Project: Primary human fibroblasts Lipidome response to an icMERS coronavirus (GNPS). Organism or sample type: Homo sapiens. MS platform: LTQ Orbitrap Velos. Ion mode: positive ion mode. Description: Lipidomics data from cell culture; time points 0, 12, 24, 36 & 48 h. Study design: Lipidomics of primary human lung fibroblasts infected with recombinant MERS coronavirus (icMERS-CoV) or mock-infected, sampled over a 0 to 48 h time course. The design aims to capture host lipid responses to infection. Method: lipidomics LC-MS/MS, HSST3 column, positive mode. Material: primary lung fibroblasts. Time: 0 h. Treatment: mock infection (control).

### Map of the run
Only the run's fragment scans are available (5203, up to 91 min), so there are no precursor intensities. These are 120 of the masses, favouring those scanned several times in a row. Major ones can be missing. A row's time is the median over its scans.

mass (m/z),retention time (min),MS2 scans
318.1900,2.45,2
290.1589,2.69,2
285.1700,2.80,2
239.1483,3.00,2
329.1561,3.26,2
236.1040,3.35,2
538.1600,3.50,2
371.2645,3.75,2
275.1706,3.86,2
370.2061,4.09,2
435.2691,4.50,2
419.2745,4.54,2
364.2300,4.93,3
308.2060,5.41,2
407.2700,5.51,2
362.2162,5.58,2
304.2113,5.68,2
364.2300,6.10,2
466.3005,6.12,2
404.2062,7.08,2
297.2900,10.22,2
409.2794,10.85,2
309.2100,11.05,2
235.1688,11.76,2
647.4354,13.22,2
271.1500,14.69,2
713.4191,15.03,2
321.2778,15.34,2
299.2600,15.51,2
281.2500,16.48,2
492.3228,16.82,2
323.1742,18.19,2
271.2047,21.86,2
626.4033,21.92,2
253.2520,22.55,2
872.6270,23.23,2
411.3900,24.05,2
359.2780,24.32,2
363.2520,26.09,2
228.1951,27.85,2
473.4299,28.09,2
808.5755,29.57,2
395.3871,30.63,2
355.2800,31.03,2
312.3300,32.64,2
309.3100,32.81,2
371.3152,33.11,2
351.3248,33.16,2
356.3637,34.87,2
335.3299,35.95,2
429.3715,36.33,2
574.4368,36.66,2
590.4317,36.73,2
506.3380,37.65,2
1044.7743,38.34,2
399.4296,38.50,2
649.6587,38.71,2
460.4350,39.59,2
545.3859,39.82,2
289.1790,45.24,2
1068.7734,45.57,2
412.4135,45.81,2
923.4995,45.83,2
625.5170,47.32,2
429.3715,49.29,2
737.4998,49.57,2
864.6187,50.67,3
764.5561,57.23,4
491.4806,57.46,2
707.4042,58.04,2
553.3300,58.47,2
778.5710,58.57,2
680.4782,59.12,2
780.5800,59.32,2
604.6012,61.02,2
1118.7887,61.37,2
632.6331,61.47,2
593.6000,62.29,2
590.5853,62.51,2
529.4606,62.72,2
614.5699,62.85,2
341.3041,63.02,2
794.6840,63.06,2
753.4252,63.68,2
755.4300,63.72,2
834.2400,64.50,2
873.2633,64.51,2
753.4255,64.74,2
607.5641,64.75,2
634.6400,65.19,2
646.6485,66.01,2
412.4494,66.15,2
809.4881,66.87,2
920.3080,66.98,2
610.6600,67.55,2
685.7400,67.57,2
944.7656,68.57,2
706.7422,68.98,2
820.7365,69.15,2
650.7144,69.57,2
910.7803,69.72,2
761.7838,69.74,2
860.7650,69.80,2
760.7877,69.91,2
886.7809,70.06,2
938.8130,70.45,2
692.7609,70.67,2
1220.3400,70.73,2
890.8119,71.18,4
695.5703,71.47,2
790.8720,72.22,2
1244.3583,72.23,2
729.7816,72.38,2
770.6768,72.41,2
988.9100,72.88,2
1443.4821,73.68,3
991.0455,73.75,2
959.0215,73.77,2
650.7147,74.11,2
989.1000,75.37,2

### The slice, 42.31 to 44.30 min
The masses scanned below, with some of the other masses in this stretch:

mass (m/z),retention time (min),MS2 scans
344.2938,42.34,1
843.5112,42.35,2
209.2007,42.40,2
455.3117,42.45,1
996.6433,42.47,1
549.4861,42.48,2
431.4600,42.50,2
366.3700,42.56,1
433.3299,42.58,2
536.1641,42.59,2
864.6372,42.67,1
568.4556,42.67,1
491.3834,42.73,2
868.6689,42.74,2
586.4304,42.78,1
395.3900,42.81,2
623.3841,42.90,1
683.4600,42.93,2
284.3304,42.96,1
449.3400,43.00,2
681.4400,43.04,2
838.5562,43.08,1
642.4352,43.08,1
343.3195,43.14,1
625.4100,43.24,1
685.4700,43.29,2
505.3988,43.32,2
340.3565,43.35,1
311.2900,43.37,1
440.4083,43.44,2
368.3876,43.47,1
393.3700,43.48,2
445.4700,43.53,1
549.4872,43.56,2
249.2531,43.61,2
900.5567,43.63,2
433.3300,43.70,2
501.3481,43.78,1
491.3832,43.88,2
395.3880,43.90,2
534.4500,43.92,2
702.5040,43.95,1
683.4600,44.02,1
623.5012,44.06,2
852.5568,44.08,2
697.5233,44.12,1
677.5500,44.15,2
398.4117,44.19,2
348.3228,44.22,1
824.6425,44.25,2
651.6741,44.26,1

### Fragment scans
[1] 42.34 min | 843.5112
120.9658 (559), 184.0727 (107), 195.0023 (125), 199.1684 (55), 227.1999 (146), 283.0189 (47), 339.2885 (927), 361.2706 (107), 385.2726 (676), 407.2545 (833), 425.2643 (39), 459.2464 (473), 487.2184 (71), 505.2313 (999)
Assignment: Likely formula C46H77O10P ([M+Na]+, ion C46H77NaO10P+). Confidence 0.87.
Fragment ions: 487.2184 C25H37NaO6P+; 459.2464 C21H41NaO7P+; 361.2706 C21H38NaO3+; 339.2885 C21H39O3+; 283.0189 C6H13NaO9P+; 227.1999 C14H27O2+; 199.1684 C12H23O2+; 195.0023 C3H9NaO6P+

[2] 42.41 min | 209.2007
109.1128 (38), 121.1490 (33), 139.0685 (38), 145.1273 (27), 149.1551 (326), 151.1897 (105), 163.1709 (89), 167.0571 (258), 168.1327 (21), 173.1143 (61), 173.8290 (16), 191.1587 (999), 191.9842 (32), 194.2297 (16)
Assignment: Ion formula C13H25N2+; adduct and structure open. A better scan would help confirm this. Some main peaks are unassigned, so the spectrum may be mixed.

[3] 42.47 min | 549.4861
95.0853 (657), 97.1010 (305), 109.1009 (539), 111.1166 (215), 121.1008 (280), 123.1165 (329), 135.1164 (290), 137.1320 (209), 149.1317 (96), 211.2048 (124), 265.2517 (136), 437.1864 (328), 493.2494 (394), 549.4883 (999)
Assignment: Likely formula C35H66O5 ([M+H-H2O]+, ion C35H65O4+). Confidence 0.89.
Fragment ions: 549.4883 C35H65O4+ precursor; 265.2517 C18H33O+; 211.2048 C14H27O+; 149.1317 C11H17+; 137.1320 C10H17+; 135.1164 C10H15+; 123.1165 C9H15+; 121.1008 C9H13+; 111.1166 C8H15+; 109.1009 C8H13+; 97.1010 C7H13+; 95.0853 C7H11+

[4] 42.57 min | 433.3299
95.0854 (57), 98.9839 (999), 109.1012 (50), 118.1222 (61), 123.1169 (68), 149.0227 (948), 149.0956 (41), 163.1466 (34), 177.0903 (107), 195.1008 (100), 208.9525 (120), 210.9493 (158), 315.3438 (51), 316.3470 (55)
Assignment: Tentative composition C27H45O4+.

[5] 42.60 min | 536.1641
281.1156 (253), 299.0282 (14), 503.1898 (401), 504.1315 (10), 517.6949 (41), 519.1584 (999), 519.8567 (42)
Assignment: Reads as siloxane background ion. A better scan would help confirm this. Confidence 0.93.

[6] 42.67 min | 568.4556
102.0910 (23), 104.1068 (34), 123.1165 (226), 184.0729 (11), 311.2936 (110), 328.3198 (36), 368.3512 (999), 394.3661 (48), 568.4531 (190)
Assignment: Tentative composition C33H62NO6+. Confidence 0.85.
Fragment ions: 568.4531 C33H62NO6+ precursor; 394.3661 C25H48NO2+ loss of C8H14O4; 368.3512 C23H46NO2+; 311.2936 C20H39O2+; 123.1165 C9H15+

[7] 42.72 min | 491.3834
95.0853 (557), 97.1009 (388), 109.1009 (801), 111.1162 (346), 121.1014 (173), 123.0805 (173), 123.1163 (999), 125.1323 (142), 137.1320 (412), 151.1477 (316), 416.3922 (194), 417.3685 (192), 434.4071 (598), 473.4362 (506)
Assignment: Fragments with one fitting formula: 151.1477 C11H19+, 137.1320 C10H17+, 125.1323 C9H17+, 123.1163 C9H15+, 123.0805 C8H11O+, 121.1014 C9H13+, 111.1162 C8H15+, 109.1009 C8H13+, 97.1009 C7H13+, 95.0853 C7H11+.

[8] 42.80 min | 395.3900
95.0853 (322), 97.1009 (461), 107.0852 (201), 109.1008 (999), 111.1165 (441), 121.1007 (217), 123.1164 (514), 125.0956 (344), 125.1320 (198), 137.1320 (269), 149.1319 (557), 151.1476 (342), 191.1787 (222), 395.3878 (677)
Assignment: Likely formula C26H50O2 ([M+H]+, ion C26H51O2+). Confidence 0.77.
Fragment ions: 395.3878 C26H51O2+ precursor; 191.1787 C14H23+; 151.1476 C11H19+; 149.1319 C11H17+; 137.1320 C10H17+; 125.1320 C9H17+; 125.0956 C8H13O+; 123.1164 C9H15+; 121.1007 C9H13+; 111.1165 C8H15+; 109.1008 C8H13+; 107.0852 C8H11+; 97.1009 C7H13+; 95.0853 C7H11+

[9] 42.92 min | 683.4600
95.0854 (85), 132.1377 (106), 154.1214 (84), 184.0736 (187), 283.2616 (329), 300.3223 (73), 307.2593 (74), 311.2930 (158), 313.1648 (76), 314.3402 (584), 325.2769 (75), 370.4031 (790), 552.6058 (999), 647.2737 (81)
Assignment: Fragments with one fitting formula: 132.1377 C7H18NO+, 95.0854 C7H11+.

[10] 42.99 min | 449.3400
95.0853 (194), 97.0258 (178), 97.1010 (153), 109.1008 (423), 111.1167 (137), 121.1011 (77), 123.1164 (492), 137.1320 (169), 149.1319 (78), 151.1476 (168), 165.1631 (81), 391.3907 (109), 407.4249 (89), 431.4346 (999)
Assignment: Fragments with one fitting formula: 165.1631 C12H21+, 151.1476 C11H19+, 149.1319 C11H17+, 137.1320 C10H17+, 123.1164 C9H15+, 121.1011 C9H13+, 111.1167 C8H15+, 109.1008 C8H13+, 97.1010 C7H13+, 95.0853 C7H11+.

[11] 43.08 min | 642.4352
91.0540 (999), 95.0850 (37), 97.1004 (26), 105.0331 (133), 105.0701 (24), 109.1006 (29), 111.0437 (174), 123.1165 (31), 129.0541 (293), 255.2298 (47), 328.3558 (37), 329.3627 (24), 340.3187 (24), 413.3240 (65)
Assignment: Likely formula C38H56O7 ([M+NH4]+, ion C38H60NO7+). Confidence 0.95.
Fragment ions: 413.3240 C24H45O5+; 255.2298 C16H31O2+; 129.0541 C6H9O3+; 111.0437 C6H7O2+; 105.0331 C7H5O+; 91.0540 C7H7+
Ranked candidates for C38H56O7 [M+NH4]+: 0.07 CCCCCCCCCCCCCCCCCC(=O)OCC(O)C1OC(c2ccccc2)OC2COC(c3ccccc3)OC21; 0.04 CC(C)CCCCCCCCCCCCCCC(=O)OCC(O)C1OC(c2ccccc2)OC2COC(c3ccccc3)OC21; 0.89 something else

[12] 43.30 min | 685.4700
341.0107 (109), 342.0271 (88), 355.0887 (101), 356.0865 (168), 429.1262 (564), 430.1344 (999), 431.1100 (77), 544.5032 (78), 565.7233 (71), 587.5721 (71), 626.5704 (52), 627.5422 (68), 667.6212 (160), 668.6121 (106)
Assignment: Reads as siloxane background ion. A better scan would help confirm this. Confidence 0.93.

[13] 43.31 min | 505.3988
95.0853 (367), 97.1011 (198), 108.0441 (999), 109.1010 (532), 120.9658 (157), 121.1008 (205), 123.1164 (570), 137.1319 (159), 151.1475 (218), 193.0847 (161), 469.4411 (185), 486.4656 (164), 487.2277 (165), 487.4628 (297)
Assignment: Fragments with one fitting formula: 151.1475 C11H19+, 137.1319 C10H17+, 123.1164 C9H15+, 121.1008 C9H13+, 109.1010 C8H13+, 97.1011 C7H13+, 95.0853 C7H11+. Ranked ion formulas (unconfirmed): C30H53N2O4+ 0.34.

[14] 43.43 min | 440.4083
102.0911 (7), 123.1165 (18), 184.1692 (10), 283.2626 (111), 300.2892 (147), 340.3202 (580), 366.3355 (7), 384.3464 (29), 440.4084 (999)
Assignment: Likely formula C27H53NO3 ([M+H]+, ion C27H54NO3+). Confidence 0.94.
Fragment ions: 440.4084 C27H54NO3+ precursor; 384.3464 C23H46NO3+ loss of C4H8; 340.3202 C21H42NO2+ loss of C6H12O; 300.2892 C18H38NO2+ loss of C9H16O; 283.2626 C18H35O2+ loss of C9H19NO
Ranked candidates for C27H53NO3 [M+H]+: 0.20 CCCCCCCCCCCCCCCC(=O)OCCN1C(C)(C)CC(O)CC1(C)C (in silico); 0.80 something else

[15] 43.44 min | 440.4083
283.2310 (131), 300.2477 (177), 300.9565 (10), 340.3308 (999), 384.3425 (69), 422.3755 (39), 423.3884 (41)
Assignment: Ion formula C27H54NO3+; adduct and structure open. A better scan would help confirm this. Confidence 0.97.

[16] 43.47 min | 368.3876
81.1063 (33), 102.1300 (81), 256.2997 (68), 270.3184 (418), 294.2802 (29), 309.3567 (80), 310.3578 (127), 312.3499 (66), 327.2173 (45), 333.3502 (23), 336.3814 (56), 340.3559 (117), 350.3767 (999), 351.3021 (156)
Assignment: Ion formula C24H50NO+; adduct and structure open. Confidence 0.94.
Fragment ions: 350.3767 C24H48N+ loss of H2O; 340.3559 C22H46NO+ loss of C2H4; 256.2997 C17H38N+ loss of C7H12O

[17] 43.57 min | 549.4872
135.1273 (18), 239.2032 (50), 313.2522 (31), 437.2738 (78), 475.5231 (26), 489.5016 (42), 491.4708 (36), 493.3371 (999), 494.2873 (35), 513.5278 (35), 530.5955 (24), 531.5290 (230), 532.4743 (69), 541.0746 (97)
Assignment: Tentative composition C35H65O4+. A better scan would help confirm this. Some main peaks are unassigned, so the spectrum may be mixed.

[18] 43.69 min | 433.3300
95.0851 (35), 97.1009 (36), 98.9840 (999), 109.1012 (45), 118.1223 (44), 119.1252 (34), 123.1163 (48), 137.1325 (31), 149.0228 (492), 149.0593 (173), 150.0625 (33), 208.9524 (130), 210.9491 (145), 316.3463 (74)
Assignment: Tentative composition C27H45O4+. Some main peaks are unassigned, so the spectrum may be mixed.

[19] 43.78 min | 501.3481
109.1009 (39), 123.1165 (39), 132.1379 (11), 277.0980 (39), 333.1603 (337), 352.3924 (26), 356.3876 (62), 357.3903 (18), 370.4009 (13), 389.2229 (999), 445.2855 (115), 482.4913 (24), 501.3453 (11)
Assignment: Likely formula C31H49O3P ([M+H]+, ion C31H50O3P+). Confidence 0.95. Class: Benzene and substituted derivatives.
Fragment ions: 501.3453 C31H50O3P+ precursor; 445.2855 C27H42O3P+ loss of C4H8; 389.2229 C23H34O3P+ loss of C8H16; 333.1603 C19H26O3P+ loss of C12H24

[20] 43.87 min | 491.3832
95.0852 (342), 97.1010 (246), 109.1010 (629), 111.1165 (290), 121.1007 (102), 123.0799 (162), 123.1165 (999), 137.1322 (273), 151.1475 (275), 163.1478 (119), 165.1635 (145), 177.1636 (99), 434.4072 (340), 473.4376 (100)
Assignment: Fragments with one fitting formula: 165.1635 C12H21+, 163.1478 C12H19+, 151.1475 C11H19+, 137.1322 C10H17+, 123.1165 C9H15+, 121.1007 C9H13+, 111.1165 C8H15+, 109.1010 C8H13+, 97.1010 C7H13+, 95.0852 C7H11+. Ranked ion formulas (unconfirmed): C29H51N2O4+ 0.49.

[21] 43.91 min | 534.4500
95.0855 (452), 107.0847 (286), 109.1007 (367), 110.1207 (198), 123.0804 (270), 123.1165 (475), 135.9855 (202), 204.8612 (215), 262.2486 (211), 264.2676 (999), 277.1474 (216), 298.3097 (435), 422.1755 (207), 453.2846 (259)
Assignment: Tentative composition C33H60NO4+. Confidence 0.79.
Fragment ions: 298.3097 C19H40NO+; 264.2676 C18H34N+; 123.1165 C9H15+; 123.0804 C8H11O+; 109.1007 C8H13+; 107.0847 C8H11+; 95.0855 C7H11+

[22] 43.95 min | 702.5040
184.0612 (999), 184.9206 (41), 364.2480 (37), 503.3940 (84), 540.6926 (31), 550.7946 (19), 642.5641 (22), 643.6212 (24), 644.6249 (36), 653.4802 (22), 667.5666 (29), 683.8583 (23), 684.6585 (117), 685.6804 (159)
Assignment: Tentative composition C38H73NO8P+. A better scan would help confirm this.

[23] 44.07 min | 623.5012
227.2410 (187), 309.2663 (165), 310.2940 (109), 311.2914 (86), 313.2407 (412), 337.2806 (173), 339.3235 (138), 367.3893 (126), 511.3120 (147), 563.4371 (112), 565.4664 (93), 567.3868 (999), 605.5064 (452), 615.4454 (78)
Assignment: Ion formula C41H67O4+; adduct and structure open. A better scan would help confirm this. Some main peaks are unassigned, so the spectrum may be mixed.

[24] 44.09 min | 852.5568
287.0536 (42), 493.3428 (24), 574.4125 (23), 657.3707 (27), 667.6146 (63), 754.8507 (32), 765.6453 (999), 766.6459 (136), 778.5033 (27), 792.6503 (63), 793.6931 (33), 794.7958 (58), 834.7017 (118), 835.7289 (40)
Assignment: Tentative composition C43H83NO13P+. Another ion of the same compound would help confirm this. Some main peaks are unassigned, so the spectrum may be mixed.

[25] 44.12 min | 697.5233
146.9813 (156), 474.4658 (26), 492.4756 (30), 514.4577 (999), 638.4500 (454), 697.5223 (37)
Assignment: Lipid SM 32:1;O2 (C37H75N2O6P, [M+Na]+); chains and positions are not fixed. Confidence 0.97.
Fragment ions: 697.5223 C37H75N2NaO6P+ precursor; 638.4500 C34H66NNaO6P+ loss of C3H9N; 146.9813 C2H5NaO4P+

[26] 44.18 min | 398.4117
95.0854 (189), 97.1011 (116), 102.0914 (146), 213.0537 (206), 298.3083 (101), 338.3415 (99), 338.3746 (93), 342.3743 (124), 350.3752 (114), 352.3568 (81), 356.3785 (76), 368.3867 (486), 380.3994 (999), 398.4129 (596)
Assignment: Fragments with one fitting formula: 102.0914 C5H12NO+, 97.1011 C7H13+, 95.0854 C7H11+.

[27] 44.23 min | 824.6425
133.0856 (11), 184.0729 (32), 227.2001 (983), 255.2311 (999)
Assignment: Likely formula C44H86O12 ([M+NH4]+, ion C44H90NO12+). Confidence 0.97.
Fragment ions: 255.2311 C16H31O2+; 227.2001 C14H27O2+
Ranked candidates for C44H86O12 [M+NH4]+: 0.23 CCCCCCCCCCCCCC(=O)OCCOCCOCCOCCOCCOCCOCCOCCOCCOC(=O)CCCCCCCCCCC (in silico); 0.77 something else

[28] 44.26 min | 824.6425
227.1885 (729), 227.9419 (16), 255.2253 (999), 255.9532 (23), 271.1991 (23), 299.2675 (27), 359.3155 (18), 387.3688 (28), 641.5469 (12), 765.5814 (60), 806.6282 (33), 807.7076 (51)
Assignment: Ion formula C44H90NO12+; adduct and structure open. A better scan would help confirm this. Some main peaks are unassigned, so the spectrum may be mixed.

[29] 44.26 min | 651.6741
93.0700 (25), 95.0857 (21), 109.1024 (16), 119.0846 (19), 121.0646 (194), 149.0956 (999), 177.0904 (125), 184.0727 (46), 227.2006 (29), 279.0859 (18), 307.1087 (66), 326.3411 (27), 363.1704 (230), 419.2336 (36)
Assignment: Tentative composition C42H87N2O2+. Confidence 0.80.
Fragment ions: 149.0956 C10H13O+; 121.0646 C8H9O+

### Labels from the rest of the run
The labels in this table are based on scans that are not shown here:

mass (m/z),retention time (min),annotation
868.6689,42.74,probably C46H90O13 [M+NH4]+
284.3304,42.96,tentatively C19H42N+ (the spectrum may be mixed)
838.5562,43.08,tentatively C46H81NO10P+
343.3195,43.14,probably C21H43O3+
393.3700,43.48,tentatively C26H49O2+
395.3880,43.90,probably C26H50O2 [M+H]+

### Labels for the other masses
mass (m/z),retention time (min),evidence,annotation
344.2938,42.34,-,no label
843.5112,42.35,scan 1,probably C46H77O10P [M+Na]+
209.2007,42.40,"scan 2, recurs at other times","probably C13H25N2+ (the spectrum may be mixed) (perhaps background, or a peak's tail)"
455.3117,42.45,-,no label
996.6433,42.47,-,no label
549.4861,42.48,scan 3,probably C35H66O5 [M+H-H2O]+
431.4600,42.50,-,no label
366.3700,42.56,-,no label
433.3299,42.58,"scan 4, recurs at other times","tentatively C27H45O4+ (perhaps background, or a peak's tail)"
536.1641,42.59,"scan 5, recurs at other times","probably a siloxane background ion (perhaps background, or a peak's tail)"
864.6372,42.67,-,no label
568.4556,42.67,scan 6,tentatively C33H62NO6+
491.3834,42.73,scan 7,no label
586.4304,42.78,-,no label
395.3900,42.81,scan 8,probably C26H50O2 [M+H]+
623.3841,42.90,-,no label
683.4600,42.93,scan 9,no label
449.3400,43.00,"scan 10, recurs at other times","no label (perhaps background, or a peak's tail)"
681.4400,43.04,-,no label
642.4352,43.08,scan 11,probably C38H56O7 [M+NH4]+
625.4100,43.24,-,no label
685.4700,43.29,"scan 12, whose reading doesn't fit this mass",no label
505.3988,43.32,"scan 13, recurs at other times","no label (perhaps background, or a peak's tail)"
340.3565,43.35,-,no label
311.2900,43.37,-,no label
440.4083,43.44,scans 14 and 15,probably C27H53NO3 [M+H]+
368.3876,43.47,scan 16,C24H50NO+
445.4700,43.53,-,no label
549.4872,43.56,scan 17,tentatively C35H65O4+ (the spectrum may be mixed)
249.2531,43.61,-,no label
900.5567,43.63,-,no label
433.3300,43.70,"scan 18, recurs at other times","tentatively C27H45O4+ (the spectrum may be mixed) (perhaps background, or a peak's tail)"
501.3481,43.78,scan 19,probably C31H49O3P [M+H]+
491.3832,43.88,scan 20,no label
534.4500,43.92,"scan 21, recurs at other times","tentatively C33H60NO4+ (perhaps background, or a peak's tail)"
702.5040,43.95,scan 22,tentatively C38H73NO8P+
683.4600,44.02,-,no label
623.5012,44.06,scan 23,probably C41H67O4+ (the spectrum may be mixed)
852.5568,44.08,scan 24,tentatively C43H83NO13P+ (the spectrum may be mixed)
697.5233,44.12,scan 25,"SM 32:1;O2, C37H75N2O6P [M+Na]+"
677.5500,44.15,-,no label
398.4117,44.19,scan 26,no label
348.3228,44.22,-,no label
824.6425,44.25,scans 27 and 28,probably C44H86O12 [M+NH4]+
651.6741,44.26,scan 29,tentatively C42H87N2O2+